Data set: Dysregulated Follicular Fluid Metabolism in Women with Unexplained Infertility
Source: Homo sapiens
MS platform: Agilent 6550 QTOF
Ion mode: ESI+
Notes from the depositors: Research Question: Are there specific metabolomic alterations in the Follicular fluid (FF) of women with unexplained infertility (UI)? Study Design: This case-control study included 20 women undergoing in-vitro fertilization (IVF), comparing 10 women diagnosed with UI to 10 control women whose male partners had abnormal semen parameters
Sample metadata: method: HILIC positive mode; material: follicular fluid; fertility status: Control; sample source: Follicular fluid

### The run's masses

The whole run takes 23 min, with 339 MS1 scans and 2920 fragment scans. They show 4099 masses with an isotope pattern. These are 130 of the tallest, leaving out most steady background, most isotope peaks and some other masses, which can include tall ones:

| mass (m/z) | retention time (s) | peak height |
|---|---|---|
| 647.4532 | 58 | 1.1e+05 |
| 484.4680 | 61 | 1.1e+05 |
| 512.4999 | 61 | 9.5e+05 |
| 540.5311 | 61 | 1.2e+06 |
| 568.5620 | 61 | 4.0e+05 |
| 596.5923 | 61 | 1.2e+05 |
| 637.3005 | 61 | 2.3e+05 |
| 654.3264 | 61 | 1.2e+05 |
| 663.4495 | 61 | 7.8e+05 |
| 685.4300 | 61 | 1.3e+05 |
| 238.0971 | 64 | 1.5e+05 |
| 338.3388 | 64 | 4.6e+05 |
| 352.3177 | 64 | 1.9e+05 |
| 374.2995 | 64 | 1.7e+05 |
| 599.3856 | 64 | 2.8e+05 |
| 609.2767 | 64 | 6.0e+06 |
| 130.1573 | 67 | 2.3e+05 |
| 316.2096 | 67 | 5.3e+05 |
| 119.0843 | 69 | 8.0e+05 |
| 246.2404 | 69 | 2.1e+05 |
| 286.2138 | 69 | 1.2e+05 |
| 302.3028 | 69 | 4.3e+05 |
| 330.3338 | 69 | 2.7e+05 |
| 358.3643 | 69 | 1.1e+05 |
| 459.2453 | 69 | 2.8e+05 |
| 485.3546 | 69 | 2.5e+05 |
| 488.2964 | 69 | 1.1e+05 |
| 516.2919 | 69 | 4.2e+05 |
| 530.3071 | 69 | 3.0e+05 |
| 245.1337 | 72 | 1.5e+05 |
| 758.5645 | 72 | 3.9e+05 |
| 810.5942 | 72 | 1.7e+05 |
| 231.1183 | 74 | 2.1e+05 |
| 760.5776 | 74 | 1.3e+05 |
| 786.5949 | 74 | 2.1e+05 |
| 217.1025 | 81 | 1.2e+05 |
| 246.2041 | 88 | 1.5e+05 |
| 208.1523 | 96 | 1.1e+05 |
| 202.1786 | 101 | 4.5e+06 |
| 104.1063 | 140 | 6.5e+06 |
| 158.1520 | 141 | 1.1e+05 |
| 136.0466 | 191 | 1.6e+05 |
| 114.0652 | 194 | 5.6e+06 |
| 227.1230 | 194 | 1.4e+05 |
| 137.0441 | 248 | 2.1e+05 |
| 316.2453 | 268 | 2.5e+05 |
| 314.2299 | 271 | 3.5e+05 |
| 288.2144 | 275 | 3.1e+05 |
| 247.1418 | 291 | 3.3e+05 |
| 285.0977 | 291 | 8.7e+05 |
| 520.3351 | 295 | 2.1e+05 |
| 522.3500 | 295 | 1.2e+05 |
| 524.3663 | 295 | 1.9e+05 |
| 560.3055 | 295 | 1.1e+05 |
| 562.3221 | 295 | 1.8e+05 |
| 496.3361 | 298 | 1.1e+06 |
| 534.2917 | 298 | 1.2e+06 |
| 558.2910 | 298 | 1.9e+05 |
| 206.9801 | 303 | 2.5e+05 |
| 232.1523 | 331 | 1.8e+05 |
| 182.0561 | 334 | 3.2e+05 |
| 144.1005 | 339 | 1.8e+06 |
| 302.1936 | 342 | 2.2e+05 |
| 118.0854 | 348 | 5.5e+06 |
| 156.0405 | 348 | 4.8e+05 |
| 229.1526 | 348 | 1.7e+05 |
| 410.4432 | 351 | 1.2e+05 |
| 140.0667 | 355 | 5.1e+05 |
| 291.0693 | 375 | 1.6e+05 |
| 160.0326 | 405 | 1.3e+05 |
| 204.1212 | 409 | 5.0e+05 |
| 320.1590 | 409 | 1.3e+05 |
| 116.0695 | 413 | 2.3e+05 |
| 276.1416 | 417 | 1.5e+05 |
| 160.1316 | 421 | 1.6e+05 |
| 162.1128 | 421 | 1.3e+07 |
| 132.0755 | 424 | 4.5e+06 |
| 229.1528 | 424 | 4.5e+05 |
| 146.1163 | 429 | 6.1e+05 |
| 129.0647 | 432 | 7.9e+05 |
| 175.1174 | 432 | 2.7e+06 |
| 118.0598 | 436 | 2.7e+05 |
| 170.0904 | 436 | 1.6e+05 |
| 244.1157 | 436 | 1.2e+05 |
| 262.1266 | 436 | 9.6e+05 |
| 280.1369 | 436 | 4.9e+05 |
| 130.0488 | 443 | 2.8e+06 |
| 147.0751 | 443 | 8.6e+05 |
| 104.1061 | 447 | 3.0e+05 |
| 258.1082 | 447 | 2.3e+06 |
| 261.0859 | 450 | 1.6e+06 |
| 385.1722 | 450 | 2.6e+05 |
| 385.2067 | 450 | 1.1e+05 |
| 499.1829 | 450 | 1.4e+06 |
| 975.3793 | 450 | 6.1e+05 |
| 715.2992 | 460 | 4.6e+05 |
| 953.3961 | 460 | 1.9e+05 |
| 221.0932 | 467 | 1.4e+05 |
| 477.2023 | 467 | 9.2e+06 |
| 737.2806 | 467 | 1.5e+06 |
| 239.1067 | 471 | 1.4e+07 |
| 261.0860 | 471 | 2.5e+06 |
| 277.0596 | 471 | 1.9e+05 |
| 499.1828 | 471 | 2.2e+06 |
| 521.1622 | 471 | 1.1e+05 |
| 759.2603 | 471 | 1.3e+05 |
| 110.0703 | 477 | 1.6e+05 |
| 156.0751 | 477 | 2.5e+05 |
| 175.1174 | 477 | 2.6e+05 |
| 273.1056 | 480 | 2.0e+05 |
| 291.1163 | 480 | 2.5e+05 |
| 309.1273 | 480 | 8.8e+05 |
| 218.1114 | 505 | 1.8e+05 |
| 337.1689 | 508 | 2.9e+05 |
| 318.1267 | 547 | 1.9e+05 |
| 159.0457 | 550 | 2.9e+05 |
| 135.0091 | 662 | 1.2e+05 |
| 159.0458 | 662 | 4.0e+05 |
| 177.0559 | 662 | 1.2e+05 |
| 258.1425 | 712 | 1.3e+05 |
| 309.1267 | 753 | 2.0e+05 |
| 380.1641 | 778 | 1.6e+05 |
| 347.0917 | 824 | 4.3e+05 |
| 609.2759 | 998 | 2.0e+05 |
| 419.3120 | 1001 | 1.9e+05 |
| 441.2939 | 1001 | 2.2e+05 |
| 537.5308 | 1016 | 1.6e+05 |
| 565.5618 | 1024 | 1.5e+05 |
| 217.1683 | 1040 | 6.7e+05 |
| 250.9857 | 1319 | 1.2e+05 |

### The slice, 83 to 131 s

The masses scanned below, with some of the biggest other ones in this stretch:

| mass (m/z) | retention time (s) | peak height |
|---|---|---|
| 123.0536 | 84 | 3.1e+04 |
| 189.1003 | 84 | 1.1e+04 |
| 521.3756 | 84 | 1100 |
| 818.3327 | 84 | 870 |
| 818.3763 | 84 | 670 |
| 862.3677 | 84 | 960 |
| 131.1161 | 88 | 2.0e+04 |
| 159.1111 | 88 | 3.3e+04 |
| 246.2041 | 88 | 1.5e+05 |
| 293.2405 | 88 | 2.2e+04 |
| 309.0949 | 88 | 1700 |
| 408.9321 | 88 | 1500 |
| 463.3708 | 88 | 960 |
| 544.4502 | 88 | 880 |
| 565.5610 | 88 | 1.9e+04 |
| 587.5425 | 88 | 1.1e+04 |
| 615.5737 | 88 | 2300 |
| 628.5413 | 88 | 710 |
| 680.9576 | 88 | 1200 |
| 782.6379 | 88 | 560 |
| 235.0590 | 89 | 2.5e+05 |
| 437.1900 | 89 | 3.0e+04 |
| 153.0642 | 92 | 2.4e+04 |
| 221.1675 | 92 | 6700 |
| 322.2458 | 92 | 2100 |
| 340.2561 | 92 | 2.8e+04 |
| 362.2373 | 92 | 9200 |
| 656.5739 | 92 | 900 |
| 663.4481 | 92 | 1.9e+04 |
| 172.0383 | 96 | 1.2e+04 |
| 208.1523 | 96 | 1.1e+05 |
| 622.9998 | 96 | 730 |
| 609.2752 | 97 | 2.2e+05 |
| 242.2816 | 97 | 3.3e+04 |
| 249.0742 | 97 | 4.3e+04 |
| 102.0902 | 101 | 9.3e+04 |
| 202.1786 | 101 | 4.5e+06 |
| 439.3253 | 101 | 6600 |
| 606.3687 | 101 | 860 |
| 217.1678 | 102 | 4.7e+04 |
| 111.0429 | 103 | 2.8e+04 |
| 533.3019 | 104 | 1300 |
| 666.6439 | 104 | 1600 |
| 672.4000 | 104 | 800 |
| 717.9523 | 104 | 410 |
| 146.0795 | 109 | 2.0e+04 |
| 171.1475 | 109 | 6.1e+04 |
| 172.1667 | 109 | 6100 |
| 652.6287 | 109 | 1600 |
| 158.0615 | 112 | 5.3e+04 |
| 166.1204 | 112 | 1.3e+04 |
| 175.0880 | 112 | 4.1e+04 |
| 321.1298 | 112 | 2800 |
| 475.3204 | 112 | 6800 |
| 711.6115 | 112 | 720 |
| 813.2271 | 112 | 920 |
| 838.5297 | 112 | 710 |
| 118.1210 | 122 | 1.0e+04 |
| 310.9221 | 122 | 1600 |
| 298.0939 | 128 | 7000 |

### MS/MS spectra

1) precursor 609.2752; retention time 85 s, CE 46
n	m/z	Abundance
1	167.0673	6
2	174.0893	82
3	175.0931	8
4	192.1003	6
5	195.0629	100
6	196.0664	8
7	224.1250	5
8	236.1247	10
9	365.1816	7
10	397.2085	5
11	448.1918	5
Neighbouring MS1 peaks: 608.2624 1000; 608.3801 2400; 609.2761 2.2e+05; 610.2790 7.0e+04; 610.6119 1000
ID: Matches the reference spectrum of Reserpine. Formula C33H40N2O9, ion [M+H]+, structure COC(=O)C1C2CC3c4[nH]c5cc(OC)ccc5c4CCN3CC2CC(OC(=O)c2cc(OC)c(OC)c(OC)c2)C1OC. Belongs to Alkaloids and derivatives > Yohimbine alkaloids.
Annotated peaks: 174.0893 = C11H12NO+ | 192.1003 = C11H14NO2+ | 195.0629 = C10H11O4+ (piece *C(=O)c1cc(OC)c(OC)c(OC)c1) | 224.1250 = C12H18NO3+ | 365.1816 = C22H25N2O3+ | 397.2085 = C23H29N2O4+ | 448.1918 = C23H30NO8+

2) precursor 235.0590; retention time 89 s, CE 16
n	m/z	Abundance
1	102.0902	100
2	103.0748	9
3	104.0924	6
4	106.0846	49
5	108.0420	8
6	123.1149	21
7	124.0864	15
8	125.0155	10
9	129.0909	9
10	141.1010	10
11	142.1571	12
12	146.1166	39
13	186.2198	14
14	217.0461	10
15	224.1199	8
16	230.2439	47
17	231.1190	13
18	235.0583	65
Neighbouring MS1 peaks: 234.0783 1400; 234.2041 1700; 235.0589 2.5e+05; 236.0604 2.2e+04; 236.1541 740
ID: Fragments with one fitting formula: 106.0846 C4H12NO2+.

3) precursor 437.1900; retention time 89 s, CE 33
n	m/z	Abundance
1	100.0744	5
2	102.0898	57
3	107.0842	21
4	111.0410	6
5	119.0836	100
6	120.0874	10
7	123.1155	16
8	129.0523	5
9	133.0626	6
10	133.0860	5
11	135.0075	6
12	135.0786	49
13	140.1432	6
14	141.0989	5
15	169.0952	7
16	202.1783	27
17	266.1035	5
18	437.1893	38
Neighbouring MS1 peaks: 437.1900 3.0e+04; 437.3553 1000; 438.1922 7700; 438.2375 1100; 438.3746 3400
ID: Ion formula probably C24H30NaO6+. This ion alone may not settle the call. Confidence 0.85.
Annotated peaks: 107.0842 = C8H11+ | 111.0410 = C4H8NaO2+ | 119.0836 = C9H11+ | 123.1155 = C9H15+ | 135.0786 = C9H11O+ | 437.1893 = precursor

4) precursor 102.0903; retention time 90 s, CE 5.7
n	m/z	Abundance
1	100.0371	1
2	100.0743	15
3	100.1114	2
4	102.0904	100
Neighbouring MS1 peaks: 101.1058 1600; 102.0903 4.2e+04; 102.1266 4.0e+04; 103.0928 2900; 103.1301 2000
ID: Ion formula probably C5H12NO+.

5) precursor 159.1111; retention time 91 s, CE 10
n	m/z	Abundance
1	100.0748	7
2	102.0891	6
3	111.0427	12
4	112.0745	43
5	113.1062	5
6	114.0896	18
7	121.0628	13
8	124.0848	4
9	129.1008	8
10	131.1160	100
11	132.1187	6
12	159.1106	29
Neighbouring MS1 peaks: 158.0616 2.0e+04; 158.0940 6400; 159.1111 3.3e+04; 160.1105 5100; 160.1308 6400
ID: Ion formula probably C7H15N2O2+. Confidence 0.59.
Candidates for C7H14N2O2 [M+H]+, with the chance of each: 4-(2-hydroxyethyl)piperazine-1-carbaldehyde, O=CN1CCN(CCO)CC1 (0.14) | not listed (0.86)
Annotated peaks: 100.0748 = C5H10NO+ (loss of C2H5NO) | 112.0745 = C6H10NO+ (loss of CH5NO) | 113.1062 = C6H13N2+ (loss of CH2O2) | 114.0896 = C6H12NO+ (loss of CH3NO) | 129.1008 = C6H13N2O+ (loss of CH2O) | 131.1160 = C6H15N2O+ (loss of CO) | 159.1106 = precursor

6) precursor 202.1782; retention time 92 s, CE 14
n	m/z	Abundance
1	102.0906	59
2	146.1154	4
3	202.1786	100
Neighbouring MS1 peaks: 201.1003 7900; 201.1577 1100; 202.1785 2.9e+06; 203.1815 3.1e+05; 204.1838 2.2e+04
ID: [M+H]+ of C11H23NO2; a weak lead is 4-Hydroxy-1-(2-hydroxyethyl)-2,2,6,6-tetramethylpiperidine, CC1(C)CC(O)CC(C)(C)N1CCO or something close to it. Confidence 0.60. Class: Piperidines.
Candidates for C11H23NO2 [M+H]+, with the chance of each: 4-Hydroxy-1-(2-hydroxyethyl)-2,2,6,6-tetramethylpiperidine, CC1(C)CC(O)CC(C)(C)N1CCO (0.30) | 1-(2-hydroxyethyl)-2,2,5,6-tetramethylpiperidin-4-ol, CC1C(O)CC(C)(C)N(CCO)C1C (0.04) | 1-hydroxy-2,2,6-trimethyl-6-propylpiperidin-4-ol, CCCC1(C)CC(O)CC(C)(C)N1O (0.04) | not listed (0.62)
Annotated peaks: 102.0906 = C5H12NO+ | 146.1154 = C7H16NO2+ (loss of C4H8) | 202.1786 = precursor

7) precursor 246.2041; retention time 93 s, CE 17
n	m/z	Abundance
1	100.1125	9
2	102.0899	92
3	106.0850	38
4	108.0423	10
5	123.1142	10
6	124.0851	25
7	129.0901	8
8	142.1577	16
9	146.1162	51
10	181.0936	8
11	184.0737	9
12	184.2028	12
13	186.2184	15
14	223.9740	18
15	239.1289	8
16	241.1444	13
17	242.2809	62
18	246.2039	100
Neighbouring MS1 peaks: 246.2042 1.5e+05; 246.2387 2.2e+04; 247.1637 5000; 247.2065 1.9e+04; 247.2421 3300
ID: Ion C13H28NO3+, likely [M+H]+ of C13H27NO3; structure open. A better scan would help confirm this. Confidence 0.92.
Candidates for C13H27NO3 [M+H]+, with the chance of each: CC1(C)CC(O)CC(C)(C)N1CCOCCO (in silico) (0.16) | CC1(C)CC(OCCO)CC(C)(C)N1CCO (0.04) | CC(C)(O)CON1C(C)(C)CC(O)CC1(C)C (0.03) | not listed (0.77)
Annotated peaks: 102.0899 = C5H12NO+ | 106.0850 = C4H12NO2+ | 129.0901 = C7H13O2+ | 142.1577 = C9H20N+ | 146.1162 = C7H16NO2+ | 246.2039 = precursor

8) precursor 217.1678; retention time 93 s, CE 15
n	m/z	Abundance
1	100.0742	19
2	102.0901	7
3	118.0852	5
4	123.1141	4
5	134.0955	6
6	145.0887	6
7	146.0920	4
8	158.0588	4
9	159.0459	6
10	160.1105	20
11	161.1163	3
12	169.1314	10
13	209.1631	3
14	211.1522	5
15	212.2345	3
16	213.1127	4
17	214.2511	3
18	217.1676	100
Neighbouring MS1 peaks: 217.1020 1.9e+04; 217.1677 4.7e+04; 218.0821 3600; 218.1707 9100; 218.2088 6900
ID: Ion formula probably C14H21N2+.

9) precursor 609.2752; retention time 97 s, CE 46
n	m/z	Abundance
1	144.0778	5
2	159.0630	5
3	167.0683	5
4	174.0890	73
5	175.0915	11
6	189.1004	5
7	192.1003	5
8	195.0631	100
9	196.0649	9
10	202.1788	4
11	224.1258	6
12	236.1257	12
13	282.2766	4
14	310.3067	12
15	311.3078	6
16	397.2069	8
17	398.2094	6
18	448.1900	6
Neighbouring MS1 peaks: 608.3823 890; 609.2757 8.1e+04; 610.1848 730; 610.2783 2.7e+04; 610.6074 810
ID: Tentative: Reserpine (C33H40N2O9, [M+H]+), O(C)c1ccc2c3c([nH]c2c1)C1CC2C(CC(OC(=O)c4cc(OC)c(OC)c(OC)c4)C(OC)C2C(=O)OC)CN1CC3, or a close isomer. Compound class: Yohimbine alkaloids.
Annotated peaks: 159.0630 = C7H11O4+ | 167.0683 = C9H11O3+ | 174.0890 = C11H12NO+ | 192.1003 = C11H14NO2+ | 195.0631 = C10H11O4+ | 224.1258 = C12H18NO3+ | 236.1257 = C13H18NO3+ | 398.2094 = C27H28NO2+

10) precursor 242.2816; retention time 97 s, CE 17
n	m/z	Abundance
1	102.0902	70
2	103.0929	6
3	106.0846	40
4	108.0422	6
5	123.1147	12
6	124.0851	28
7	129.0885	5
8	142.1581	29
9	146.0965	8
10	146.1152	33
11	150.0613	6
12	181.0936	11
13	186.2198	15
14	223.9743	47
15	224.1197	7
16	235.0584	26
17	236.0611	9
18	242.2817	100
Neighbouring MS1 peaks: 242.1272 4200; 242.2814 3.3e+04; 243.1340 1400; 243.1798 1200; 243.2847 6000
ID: Ion formula probably C16H36N+. A better scan would help confirm this. Some main peaks are unassigned, so the spectrum may be mixed.

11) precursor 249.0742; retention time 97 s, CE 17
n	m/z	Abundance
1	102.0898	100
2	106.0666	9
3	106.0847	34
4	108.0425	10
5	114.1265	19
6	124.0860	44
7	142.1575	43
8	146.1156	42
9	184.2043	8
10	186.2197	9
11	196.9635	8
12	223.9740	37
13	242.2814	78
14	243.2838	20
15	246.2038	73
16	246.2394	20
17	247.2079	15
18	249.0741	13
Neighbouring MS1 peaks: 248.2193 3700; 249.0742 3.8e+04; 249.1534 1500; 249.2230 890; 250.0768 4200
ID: Fragments with one fitting formula: 106.0847 C4H12NO2+.

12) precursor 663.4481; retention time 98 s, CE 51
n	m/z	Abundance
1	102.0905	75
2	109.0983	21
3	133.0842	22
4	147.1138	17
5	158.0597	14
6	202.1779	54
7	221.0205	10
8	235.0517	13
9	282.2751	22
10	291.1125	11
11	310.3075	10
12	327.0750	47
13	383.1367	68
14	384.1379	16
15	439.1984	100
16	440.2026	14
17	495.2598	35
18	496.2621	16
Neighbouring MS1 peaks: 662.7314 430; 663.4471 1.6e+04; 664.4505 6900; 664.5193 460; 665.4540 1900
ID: [M+H]+ of C42H63O4P; a weak lead is Tris(2,4-di-tert-butylphenyl)phosphate, CC(C)(C)c1ccc(OP(=O)(Oc2ccc(C(C)(C)C)cc2C(C)(C)C)Oc2ccc(C(C)(C)C)cc2C(C)(C)C)c(C(C)(C)C)c1 or something close to it. Some main peaks are unassigned, so the spectrum may be mixed.

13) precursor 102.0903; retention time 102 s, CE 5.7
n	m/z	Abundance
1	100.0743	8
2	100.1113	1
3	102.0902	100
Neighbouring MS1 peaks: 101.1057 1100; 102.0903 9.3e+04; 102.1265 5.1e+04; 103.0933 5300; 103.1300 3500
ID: Elutes with scan 6, whose fragments include this mass, so it may be a piece formed before the scan. From this scan alone: Ion formula probably C5H12NO+. Possibly formed in the source.

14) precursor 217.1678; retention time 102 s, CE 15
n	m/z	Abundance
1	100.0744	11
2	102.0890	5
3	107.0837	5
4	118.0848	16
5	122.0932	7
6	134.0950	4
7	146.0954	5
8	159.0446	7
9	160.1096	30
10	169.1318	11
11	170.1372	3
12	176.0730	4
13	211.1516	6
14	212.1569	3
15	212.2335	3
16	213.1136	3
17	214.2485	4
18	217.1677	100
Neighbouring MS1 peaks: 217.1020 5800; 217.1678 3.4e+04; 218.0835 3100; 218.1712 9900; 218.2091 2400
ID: Ion formula probably C14H21N2+. A better scan would help confirm this.

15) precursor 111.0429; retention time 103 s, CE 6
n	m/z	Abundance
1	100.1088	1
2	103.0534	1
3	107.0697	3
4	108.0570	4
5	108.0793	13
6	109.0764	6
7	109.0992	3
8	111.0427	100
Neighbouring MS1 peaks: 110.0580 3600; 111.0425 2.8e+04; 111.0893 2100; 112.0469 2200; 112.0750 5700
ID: No confident match or formula.

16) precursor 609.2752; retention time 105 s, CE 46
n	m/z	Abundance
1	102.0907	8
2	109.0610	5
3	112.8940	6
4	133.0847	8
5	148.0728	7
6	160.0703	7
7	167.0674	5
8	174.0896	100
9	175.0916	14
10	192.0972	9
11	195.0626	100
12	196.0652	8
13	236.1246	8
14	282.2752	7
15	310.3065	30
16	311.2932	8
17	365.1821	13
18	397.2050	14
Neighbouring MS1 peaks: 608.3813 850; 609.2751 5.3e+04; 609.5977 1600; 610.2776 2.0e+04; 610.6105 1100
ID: Level 3: C33H40N2O9 | [M+H]+ | Reserpine or isomer | COC(=O)C1C2CC3c4[nH]c5cc(OC)ccc5c4CCN3CC2CC(OC(=O)c2cc(OC)c(OC)c(OC)c2)C1OC. Compound class: Yohimbine alkaloids.
Annotated peaks: 174.0896 = C11H12NO+ | 195.0626 = C10H11O4+ | 365.1821 = C22H25N2O3+

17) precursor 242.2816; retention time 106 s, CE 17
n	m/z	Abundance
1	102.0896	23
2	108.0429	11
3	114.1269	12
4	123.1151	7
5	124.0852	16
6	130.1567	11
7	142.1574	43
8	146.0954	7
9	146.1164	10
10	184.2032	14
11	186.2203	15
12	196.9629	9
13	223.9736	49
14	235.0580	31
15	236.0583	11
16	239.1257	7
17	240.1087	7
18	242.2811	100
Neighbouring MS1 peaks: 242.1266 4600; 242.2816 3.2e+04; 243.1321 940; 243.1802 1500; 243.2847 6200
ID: Ion formula probably C16H36N+.

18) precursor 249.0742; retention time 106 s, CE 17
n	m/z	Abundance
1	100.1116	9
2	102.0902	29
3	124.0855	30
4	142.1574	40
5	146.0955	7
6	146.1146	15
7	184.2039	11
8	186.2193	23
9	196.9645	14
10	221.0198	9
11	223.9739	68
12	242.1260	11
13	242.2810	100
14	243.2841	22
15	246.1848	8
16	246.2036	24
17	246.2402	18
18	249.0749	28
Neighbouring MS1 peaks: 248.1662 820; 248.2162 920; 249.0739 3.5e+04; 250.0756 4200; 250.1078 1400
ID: Fragments with one fitting formula: 124.0855 C6H10N3+, 100.1116 C6H14N+.

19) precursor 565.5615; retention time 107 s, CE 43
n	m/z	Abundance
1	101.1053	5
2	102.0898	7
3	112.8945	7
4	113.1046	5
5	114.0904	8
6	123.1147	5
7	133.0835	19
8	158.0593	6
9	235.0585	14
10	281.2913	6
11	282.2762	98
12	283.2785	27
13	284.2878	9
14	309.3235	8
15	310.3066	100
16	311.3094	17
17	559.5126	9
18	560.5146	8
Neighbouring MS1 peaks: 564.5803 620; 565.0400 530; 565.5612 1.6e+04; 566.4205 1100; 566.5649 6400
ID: [M+H]+ of C36H72N2O2; a weak lead is N-[2-(hexadecanoylamino)ethyl]octadecanamide, CCCCCCCCCCCCCCCCCC(=O)NCCNC(=O)CCCCCCCCCCCCCCC or something close to it. A better scan would help confirm this. Confidence 0.69.
Annotated peaks: 102.0898 = C5H12NO+ | 114.0904 = C6H12NO+ | 281.2913 = C18H37N2+ | 282.2762 = C18H36NO+ | 309.3235 = C20H41N2+ | 310.3066 = C20H40NO+

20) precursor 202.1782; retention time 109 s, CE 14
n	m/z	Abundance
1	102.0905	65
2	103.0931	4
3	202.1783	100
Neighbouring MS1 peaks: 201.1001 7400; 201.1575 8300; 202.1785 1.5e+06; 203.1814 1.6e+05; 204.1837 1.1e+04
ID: [M+H]+ of C11H23NO2; best candidate, uncertain: 4-Hydroxy-1-(2-hydroxyethyl)-2,2,6,6-tetramethylpiperidine, CC1(C)CC(O)CC(C)(C)N1CCO. Confidence 0.57. Class: Piperidines. A better scan would help confirm this.
Candidates for C11H23NO2 [M+H]+, with the chance of each: 4-Hydroxy-1-(2-hydroxyethyl)-2,2,6,6-tetramethylpiperidine, CC1(C)CC(O)CC(C)(C)N1CCO (0.57) | 1-(2-hydroxyethyl)-2,2,5,6-tetramethylpiperidin-4-ol, CC1C(O)CC(C)(C)N(CCO)C1C (0.04) | 1-hydroxy-2,2,6-trimethyl-6-propylpiperidin-4-ol, CCCC1(C)CC(O)CC(C)(C)N1O (0.03) | not listed (0.36)
Annotated peaks: 102.0905 = C5H12NO+ | 202.1783 = precursor

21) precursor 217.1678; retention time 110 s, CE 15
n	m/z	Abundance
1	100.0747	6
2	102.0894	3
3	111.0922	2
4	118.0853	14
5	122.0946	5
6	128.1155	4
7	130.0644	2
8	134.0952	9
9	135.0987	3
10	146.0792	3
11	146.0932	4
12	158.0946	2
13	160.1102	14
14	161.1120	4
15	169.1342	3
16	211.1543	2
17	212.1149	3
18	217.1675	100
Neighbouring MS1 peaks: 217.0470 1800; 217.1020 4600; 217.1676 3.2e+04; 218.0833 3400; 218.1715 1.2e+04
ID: Losses from the precursor: C3H9N to 158.0946. Fragments with one fitting formula: 160.1102 C11H14N+, 158.0946 C11H12N+, 134.0952 C9H12N+, 130.0644 C9H8N+, 122.0946 C8H12N+. Often a marker: 130.0644 (indole methylene); isomers are possible.

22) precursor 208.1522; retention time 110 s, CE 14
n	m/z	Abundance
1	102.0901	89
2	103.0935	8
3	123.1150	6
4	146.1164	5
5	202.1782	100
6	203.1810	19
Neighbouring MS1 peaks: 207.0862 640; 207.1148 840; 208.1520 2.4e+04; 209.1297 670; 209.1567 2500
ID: Ion formula probably C9H22NO4+. A better scan would help confirm this. Some main peaks are unassigned, so the spectrum may be mixed.

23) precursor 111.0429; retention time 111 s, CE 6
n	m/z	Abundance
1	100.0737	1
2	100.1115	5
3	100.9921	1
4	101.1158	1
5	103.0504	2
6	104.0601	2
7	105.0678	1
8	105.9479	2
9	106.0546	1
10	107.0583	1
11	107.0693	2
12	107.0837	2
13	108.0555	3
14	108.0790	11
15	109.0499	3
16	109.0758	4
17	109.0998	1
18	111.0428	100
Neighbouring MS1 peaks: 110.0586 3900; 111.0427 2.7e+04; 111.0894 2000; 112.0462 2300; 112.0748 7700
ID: Ion formula probably C6H7O2+. Possibly formed in the source.

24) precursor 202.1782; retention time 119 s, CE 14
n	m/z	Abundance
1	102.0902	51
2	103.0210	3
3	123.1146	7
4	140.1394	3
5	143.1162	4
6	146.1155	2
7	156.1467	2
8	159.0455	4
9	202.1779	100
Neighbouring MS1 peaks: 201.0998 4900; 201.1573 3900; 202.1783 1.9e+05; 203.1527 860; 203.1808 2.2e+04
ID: [M+H]+ of C11H23NO2; a weak lead is 4-Hydroxy-1-(2-hydroxyethyl)-2,2,6,6-tetramethylpiperidine, CC1(C)CC(O)CC(C)(C)N1CCO or something close to it. A better scan would help confirm this. Confidence 0.59.
Candidates for C11H23NO2 [M+H]+, with the chance of each: 4-Hydroxy-1-(2-hydroxyethyl)-2,2,6,6-tetramethylpiperidine, CC1(C)CC(O)CC(C)(C)N1CCO (0.39) | not listed (0.61)
Annotated peaks: 102.0902 = C5H12NO+ | 146.1155 = C7H16NO2+ (loss of C4H8) | 202.1779 = precursor

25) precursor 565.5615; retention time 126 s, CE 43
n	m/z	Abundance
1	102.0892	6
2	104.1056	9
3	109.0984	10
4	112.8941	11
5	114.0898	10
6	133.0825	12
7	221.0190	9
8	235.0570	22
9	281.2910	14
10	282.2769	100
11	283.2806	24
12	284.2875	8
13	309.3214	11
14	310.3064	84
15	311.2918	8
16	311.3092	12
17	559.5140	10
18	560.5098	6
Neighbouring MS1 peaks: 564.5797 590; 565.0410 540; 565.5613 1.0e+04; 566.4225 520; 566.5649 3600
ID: [M+H]+ of C36H72N2O2; a weak lead is N-[2-(hexadecanoylamino)ethyl]octadecanamide, CCCCCCCCCCCCCCCCCC(=O)NCCNC(=O)CCCCCCCCCCCCCCC or something close to it. Confidence 0.63. Class: Fatty Acyls.
Annotated peaks: 104.1056 = C5H14NO+ | 114.0898 = C6H12NO+ | 282.2769 = C18H36NO+ | 310.3064 = C20H40NO+ | 311.2918 = C20H39O2+

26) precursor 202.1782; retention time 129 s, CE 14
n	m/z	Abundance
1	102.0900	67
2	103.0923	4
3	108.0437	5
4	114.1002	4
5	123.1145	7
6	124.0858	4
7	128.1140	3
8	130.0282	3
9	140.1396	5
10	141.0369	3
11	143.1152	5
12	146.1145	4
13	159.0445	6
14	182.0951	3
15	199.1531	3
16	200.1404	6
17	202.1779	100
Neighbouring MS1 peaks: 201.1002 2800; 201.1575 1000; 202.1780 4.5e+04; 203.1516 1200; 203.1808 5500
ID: Ion formula C11H24NO2+; adduct and structure open. Confidence 0.97.
Candidates for C11H23NO2 [M+H]+, with the chance of each: 4-Hydroxy-1-(2-hydroxyethyl)-2,2,6,6-tetramethylpiperidine, CC1(C)CC(O)CC(C)(C)N1CCO (0.26) | not listed (0.74)
Annotated peaks: 102.0900 = C5H12NO+ | 202.1779 = precursor

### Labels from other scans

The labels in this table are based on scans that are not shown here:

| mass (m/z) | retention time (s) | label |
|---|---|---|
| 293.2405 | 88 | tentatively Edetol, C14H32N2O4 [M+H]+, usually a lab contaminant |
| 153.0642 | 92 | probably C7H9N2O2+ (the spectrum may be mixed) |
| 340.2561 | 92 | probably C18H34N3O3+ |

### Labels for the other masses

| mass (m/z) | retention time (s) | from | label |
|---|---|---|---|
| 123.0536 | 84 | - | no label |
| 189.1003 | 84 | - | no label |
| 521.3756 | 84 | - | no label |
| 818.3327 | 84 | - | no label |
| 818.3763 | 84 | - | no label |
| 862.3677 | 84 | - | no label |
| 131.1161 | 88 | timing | probably an in-source fragment of the molecule that gives 159.1111 (tentatively C7H15N2O2+) |
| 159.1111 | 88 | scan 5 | tentatively C7H15N2O2+ |
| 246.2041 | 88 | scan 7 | probably C13H27NO3 [M+H]+ |
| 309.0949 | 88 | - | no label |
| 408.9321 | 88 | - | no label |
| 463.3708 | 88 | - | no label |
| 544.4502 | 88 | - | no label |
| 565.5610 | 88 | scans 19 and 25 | tentatively N-[2-(hexadecanoylamino)ethyl]octadecanamide or an isomer, C36H72N2O2 [M+H]+, usually a lab contaminant |
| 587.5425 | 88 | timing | probably [M+Na]+ of the molecule that gives 565.5610 (tentatively N-[2-(hexadecanoylamino)ethyl]octadecanamide or an isomer), usually a lab contaminant |
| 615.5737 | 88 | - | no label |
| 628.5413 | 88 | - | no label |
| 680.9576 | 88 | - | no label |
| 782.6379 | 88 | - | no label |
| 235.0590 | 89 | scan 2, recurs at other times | no label (perhaps background, or a peak's tail) |
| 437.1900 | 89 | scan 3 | tentatively C24H30NaO6+ |
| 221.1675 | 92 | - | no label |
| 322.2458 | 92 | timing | probably [M+H-H2O]+ of the molecule that gives 340.2561 (C18H33N3O3) |
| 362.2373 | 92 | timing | probably [M+Na]+ of the molecule that gives 340.2561 (C18H33N3O3) |
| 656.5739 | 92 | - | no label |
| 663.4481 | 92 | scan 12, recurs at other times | tentatively Tris(2,4-di-tert-butylphenyl)phosphate or an isomer, C42H63O4P [M+H]+ (the spectrum may be mixed), usually a lab contaminant (perhaps background, or a peak's tail) |
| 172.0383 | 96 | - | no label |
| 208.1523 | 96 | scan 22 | tentatively C9H22NO4+ (the spectrum may be mixed) |
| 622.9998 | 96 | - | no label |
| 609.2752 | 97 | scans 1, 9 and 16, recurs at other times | putatively Reserpine, C33H40N2O9 [M+H]+, often an added standard (perhaps background, or a peak's tail) |
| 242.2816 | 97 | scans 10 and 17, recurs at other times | tentatively C16H36N+ (the spectrum may be mixed) (perhaps background, or a peak's tail) |
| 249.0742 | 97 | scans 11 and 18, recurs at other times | no label (perhaps background, or a peak's tail) |
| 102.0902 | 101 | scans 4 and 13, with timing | C5H12NO+, probably an in-source fragment of the molecule that gives 202.1786 (C11H23NO2), usually a lab contaminant |
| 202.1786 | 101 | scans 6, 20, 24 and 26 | tentatively 4-Hydroxy-1-(2-hydroxyethyl)-2,2,6,6-tetramethylpiperidine or an isomer, C11H23NO2 [M+H]+, usually a lab contaminant |
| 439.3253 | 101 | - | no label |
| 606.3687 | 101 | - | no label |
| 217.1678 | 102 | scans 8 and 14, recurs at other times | tentatively C14H21N2+ (perhaps background, or a peak's tail) |
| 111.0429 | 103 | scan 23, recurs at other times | tentatively C6H7O2+ (perhaps background, or a peak's tail) |
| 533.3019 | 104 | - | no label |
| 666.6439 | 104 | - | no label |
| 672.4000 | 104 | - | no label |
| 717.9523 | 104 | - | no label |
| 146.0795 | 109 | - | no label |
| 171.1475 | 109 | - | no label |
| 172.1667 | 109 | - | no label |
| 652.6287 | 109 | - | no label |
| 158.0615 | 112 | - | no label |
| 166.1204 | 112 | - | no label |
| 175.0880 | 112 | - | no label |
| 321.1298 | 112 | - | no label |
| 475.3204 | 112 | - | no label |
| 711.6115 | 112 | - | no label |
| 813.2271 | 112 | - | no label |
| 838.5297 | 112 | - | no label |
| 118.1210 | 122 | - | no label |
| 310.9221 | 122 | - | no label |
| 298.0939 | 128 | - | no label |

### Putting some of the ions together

- At 88 s, 2 masses probably come from one molecule, tentatively N-[2-(hexadecanoylamino)ethyl]octadecanamide or an isomer (C36H72N2O2), usually a lab contaminant: 565.5610 [M+H]+ and 587.5425 [M+Na]+.
- At 92 s, 3 masses probably come from one molecule, C18H33N3O3: 340.2561 [M+H]+, 362.2373 [M+Na]+ and 322.2458 [M+H-H2O]+.
- At 101 s, 2 masses probably come from one molecule, tentatively 4-Hydroxy-1-(2-hydroxyethyl)-2,2,6,6-tetramethylpiperidine or an isomer (C11H23NO2), usually a lab contaminant: 202.1786 [M+H]+ and 102.0902 fragment.